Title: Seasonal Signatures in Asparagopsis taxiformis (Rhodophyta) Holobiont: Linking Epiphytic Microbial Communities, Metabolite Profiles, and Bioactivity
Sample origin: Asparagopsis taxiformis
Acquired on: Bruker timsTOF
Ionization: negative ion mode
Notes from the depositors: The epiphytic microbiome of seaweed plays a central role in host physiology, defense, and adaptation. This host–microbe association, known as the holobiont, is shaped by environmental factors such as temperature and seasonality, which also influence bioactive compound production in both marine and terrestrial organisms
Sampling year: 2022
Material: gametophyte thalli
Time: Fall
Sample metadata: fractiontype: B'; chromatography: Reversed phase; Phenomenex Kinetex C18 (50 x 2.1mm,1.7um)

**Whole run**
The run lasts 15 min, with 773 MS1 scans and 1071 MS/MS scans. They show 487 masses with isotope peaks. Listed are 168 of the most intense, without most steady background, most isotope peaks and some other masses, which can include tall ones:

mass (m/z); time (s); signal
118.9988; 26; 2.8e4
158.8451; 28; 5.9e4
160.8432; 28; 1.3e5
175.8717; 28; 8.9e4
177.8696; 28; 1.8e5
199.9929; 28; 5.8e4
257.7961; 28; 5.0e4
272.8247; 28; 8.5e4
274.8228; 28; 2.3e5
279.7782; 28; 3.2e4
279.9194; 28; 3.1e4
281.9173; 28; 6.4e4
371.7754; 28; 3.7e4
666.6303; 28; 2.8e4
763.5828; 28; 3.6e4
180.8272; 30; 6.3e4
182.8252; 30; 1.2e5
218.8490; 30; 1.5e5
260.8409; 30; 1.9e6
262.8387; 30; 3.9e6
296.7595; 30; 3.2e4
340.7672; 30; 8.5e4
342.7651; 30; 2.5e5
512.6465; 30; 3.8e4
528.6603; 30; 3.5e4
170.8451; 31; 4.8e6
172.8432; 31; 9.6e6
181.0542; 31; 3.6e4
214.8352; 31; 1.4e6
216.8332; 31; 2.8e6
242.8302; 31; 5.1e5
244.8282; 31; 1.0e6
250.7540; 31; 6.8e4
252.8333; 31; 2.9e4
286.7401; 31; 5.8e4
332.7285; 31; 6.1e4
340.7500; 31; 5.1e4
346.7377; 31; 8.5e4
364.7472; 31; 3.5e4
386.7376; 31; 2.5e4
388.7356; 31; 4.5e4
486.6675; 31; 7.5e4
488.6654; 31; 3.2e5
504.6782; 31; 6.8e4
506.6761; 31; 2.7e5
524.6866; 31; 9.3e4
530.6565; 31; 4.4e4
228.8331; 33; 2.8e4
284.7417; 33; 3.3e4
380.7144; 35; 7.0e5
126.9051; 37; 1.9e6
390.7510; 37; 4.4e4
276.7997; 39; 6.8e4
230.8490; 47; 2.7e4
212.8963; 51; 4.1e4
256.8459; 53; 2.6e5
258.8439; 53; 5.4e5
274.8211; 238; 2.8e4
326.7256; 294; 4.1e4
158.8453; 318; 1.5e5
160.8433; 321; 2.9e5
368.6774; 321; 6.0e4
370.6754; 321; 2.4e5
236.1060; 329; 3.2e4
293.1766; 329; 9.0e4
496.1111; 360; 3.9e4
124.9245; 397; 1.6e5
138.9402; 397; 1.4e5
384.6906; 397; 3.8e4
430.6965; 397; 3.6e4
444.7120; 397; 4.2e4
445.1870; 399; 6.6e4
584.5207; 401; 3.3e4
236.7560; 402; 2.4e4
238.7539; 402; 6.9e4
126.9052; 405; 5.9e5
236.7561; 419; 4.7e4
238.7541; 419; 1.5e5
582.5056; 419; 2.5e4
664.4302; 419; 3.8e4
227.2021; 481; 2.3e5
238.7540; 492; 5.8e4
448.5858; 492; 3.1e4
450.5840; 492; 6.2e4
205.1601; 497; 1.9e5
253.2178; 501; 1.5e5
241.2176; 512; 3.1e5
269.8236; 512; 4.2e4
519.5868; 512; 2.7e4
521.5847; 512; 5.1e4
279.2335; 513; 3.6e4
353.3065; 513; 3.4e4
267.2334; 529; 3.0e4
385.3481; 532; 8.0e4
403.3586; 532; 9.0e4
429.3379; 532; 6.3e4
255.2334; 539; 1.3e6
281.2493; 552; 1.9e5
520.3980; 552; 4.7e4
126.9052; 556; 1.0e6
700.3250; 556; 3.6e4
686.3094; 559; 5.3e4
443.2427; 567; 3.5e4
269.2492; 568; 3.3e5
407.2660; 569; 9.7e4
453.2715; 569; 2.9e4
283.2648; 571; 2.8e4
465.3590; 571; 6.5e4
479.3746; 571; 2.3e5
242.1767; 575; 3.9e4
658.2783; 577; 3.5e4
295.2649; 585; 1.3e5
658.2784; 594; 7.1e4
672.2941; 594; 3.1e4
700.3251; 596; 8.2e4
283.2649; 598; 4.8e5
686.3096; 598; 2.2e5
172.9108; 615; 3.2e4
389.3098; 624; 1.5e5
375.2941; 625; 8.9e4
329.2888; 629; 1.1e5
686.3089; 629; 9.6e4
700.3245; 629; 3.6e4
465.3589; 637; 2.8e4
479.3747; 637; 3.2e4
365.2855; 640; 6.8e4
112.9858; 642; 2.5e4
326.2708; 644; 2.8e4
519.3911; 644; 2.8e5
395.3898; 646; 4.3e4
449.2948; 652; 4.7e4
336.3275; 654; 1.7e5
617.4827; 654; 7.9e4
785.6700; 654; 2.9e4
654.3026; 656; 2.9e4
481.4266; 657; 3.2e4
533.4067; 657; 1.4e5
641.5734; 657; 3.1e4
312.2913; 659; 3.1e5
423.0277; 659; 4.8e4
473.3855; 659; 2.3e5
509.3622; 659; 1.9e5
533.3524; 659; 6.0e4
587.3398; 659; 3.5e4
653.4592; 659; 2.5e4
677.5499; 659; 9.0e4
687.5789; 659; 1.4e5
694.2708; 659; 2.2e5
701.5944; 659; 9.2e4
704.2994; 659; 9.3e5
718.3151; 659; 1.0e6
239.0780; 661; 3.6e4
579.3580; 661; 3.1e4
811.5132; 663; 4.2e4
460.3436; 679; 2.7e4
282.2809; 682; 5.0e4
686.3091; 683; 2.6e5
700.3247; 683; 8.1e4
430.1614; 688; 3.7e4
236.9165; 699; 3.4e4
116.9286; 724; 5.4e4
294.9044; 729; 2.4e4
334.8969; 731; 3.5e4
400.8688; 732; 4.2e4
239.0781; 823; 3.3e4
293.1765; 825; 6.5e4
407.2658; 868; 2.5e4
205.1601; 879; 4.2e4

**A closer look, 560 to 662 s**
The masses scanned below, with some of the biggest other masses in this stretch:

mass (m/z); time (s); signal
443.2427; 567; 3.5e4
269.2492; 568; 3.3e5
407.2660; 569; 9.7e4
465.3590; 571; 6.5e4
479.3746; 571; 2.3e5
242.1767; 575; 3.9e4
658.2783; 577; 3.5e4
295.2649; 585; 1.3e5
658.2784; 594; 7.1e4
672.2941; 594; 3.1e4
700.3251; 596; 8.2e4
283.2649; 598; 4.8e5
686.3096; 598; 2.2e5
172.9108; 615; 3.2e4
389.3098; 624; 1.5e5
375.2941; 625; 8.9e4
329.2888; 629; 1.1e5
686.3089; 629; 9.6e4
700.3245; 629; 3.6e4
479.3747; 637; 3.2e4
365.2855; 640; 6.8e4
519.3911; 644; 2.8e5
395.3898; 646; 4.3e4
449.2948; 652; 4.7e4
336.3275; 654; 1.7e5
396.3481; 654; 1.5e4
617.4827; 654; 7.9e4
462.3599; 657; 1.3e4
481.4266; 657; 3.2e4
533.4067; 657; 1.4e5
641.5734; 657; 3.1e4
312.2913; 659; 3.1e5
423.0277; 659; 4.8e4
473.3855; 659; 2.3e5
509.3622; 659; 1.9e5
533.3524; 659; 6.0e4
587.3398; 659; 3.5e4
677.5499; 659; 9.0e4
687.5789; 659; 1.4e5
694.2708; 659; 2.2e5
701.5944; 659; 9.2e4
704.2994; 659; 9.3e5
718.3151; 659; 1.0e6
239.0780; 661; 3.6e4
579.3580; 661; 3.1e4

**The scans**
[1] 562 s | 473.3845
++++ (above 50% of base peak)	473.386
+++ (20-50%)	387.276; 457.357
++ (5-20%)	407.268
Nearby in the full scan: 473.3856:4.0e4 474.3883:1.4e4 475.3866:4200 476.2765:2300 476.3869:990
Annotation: Best ion formula, uncertain: C27H53O6-. Another ion of the same compound would help confirm this.

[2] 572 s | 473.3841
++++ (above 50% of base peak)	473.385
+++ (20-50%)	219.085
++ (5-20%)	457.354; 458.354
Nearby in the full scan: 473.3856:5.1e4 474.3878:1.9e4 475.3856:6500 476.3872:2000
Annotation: Best ion formula, uncertain: C27H53O6-. Another ion of the same compound would help confirm this.

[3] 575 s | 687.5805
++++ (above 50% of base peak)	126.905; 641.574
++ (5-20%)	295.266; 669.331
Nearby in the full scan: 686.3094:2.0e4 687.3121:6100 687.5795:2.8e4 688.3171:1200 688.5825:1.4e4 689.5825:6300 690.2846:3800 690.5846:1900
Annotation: Best ion formula, uncertain: C40H79O8-. A better scan would help confirm this. Much of the strong signal is not assigned to this ion.

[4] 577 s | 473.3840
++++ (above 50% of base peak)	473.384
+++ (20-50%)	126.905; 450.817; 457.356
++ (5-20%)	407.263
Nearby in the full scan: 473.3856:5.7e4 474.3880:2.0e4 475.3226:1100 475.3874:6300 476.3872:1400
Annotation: Best ion formula, uncertain: C27H53O6-. Another ion of the same compound would help confirm this.

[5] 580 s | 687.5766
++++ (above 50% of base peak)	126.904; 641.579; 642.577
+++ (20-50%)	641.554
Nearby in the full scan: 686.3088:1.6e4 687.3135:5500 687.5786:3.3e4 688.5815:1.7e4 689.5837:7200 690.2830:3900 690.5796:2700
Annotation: Best ion formula, uncertain: C40H79O8-. A better scan would help confirm this.

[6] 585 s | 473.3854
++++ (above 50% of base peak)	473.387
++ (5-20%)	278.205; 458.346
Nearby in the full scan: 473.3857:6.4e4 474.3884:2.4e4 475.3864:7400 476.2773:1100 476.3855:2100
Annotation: Best ion formula, uncertain: C27H53O6-. Another ion of the same compound would help confirm this.

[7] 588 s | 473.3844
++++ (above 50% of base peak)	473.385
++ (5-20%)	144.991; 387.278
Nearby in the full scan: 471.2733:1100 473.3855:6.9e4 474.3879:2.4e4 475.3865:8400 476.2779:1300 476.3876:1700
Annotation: Best ion formula, uncertain: C27H53O6-. Another ion of the same compound would help confirm this.

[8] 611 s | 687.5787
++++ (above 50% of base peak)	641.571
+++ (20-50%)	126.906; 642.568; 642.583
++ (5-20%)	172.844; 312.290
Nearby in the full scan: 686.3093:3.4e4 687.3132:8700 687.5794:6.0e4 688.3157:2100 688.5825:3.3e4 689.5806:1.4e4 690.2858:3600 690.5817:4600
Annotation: Likely inorganic or metal-containing ion.

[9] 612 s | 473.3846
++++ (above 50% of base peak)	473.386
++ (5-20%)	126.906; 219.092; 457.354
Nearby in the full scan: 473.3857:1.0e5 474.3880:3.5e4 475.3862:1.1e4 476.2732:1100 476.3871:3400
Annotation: Best ion formula, uncertain: C27H53O6-. Another ion of the same compound would help confirm this.

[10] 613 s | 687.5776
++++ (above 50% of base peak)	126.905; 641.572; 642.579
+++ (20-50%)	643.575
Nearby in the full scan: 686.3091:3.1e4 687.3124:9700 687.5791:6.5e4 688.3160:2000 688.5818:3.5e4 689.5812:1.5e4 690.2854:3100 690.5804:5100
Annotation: Best ion formula, uncertain: C40H79O8-. A better scan would help confirm this.
Assigned peaks: m/z 641.572 C39H77O6- (loss of CH2O2)

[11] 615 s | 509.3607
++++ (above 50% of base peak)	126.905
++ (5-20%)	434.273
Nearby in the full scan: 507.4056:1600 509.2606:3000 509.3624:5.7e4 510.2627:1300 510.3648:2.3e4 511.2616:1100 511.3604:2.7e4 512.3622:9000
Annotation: Best ion formula, uncertain: C27H54ClO6-. Another ion of the same compound would help confirm this. Much of the strong signal is not assigned to this ion.

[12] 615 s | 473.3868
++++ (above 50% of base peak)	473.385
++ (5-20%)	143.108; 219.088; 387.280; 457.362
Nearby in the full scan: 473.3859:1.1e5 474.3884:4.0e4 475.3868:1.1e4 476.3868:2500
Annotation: Best ion formula, uncertain: C27H53O6-. A better scan would help confirm this.
Assigned peaks: m/z 143.108 C8H15O2- | m/z 219.088 C9H15O6- | m/z 473.385 C27H53O6- precursor

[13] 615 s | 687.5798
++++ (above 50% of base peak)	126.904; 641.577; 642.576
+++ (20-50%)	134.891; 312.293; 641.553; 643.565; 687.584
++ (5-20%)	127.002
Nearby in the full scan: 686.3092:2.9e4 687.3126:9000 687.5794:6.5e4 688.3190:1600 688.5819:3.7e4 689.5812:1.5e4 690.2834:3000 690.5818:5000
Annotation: Best ion formula, uncertain: C40H79O8-. A better scan would help confirm this.

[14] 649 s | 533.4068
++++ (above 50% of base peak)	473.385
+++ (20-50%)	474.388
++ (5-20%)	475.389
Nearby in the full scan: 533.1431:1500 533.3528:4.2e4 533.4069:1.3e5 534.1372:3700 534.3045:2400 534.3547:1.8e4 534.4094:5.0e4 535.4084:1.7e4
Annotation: Best ion formula, uncertain: C29H57O8-. Another ion of the same compound would help confirm this.
Assigned peaks: m/z 473.385 C27H53O6- (loss of C2H4O2)

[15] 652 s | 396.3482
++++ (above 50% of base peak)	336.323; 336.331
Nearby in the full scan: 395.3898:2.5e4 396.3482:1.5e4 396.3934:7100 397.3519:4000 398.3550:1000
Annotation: Best ion formula, uncertain: C24H46NO3-.

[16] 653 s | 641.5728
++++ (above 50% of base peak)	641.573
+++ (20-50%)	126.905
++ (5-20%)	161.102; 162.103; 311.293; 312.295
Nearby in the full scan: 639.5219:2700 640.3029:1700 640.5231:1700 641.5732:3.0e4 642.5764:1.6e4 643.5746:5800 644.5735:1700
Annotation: This mass peaks at the same time as that of scan 3, and together they fit one molecule, C39H78O6, as [M+HCOO]- there and [M-H]- here. So this ion is probably C39H77O6-.

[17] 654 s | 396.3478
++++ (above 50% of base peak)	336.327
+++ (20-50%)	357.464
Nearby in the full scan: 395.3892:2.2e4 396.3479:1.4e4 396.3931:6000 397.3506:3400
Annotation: Best ion formula, uncertain: C24H46NO3-. A better scan would help confirm this.
Assigned peaks: m/z 336.327 C22H42NO- (loss of C2H4O2)

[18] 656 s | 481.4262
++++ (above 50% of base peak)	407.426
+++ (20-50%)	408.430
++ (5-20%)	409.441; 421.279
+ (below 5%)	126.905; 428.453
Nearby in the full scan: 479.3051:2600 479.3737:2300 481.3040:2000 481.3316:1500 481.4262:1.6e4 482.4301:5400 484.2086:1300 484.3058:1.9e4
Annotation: Likely formula C30H58O4 ([M-H]-, ion C30H57O4-).
Assigned peaks: m/z 407.426 C28H55O- (loss of C2H2O3) | m/z 409.441 C28H57O- (loss of C2O3)

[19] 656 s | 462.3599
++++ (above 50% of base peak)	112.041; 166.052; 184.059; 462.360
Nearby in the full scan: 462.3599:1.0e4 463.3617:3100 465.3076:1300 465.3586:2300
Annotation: Best ion formula, uncertain: C28H48NO4-.
Assigned peaks: m/z 112.041 C5H6NO2- | m/z 166.052 C8H8NO3- | m/z 462.360 C28H48NO4- precursor

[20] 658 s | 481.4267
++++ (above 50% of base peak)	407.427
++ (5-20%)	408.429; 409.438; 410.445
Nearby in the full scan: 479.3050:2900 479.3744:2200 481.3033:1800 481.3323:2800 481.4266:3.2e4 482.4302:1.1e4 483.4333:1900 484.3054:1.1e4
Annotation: Likely formula C30H58O4 ([M-H]-, ion C30H57O4-).
Assigned peaks: m/z 407.427 C28H55O- (loss of C2H2O3)

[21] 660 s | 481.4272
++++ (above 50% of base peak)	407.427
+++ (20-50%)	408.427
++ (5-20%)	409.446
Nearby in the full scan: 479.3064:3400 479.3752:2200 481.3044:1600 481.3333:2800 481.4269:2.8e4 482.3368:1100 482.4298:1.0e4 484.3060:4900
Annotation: Likely formula C30H58O4 ([M-H]-, ion C30H57O4-).
Assigned peaks: m/z 407.427 C28H55O- (loss of C2H2O3)

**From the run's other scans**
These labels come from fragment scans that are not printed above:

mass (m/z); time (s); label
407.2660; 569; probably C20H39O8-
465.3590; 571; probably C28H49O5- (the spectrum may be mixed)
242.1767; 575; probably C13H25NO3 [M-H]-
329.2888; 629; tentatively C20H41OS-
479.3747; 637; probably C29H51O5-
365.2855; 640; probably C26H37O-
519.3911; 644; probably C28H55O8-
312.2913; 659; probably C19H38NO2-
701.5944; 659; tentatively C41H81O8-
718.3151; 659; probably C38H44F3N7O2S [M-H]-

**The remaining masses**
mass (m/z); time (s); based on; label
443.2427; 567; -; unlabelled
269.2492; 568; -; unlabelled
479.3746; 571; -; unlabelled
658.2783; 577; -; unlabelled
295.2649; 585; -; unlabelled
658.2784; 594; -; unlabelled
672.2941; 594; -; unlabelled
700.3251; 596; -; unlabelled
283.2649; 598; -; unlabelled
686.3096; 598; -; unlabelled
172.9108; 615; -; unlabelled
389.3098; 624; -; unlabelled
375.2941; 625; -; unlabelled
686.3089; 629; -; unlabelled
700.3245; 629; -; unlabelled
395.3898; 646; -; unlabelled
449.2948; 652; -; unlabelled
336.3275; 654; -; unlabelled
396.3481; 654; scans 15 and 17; tentatively C24H46NO3-
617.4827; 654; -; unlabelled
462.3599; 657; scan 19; tentatively C28H48NO4-
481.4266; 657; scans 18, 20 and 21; probably C30H58O4 [M-H]-
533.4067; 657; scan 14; tentatively C29H57O8-, which with 473.3855 and 509.3622 fits [M+CH3COO]- of C27H54O6
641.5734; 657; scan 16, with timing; probably [M-H]- of the molecule that gives 687.5789 (tentatively C39H78O6)
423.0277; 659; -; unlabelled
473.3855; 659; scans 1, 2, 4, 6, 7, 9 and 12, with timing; probably [M-H]- of the molecule that gives 533.4067 (tentatively C27H54O6)
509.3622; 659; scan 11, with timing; probably [M+Cl]- of the molecule that gives 533.4067 (tentatively C27H54O6)
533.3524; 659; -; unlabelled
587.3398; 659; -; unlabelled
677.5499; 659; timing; probably [M+Cl]- of the molecule that gives 687.5789 (tentatively C39H78O6)
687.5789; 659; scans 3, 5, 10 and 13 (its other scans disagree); tentatively C40H79O8- (the spectrum may be mixed), which with 641.5734 and 677.5499 fits [M+HCOO]- of C39H78O6
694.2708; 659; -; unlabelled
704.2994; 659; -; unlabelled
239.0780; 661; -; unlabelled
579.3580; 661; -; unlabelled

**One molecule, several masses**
- At 657 s, 3 masses probably come from one molecule, C27H54O6: 533.4067 [M+CH3COO]-, 473.3855 [M-H]- and 509.3622 [M+Cl]-.
- At 659 s, 3 masses probably come from one molecule, C39H78O6: 687.5789 [M+HCOO]-, 641.5734 [M-H]- and 677.5499 [M+Cl]-.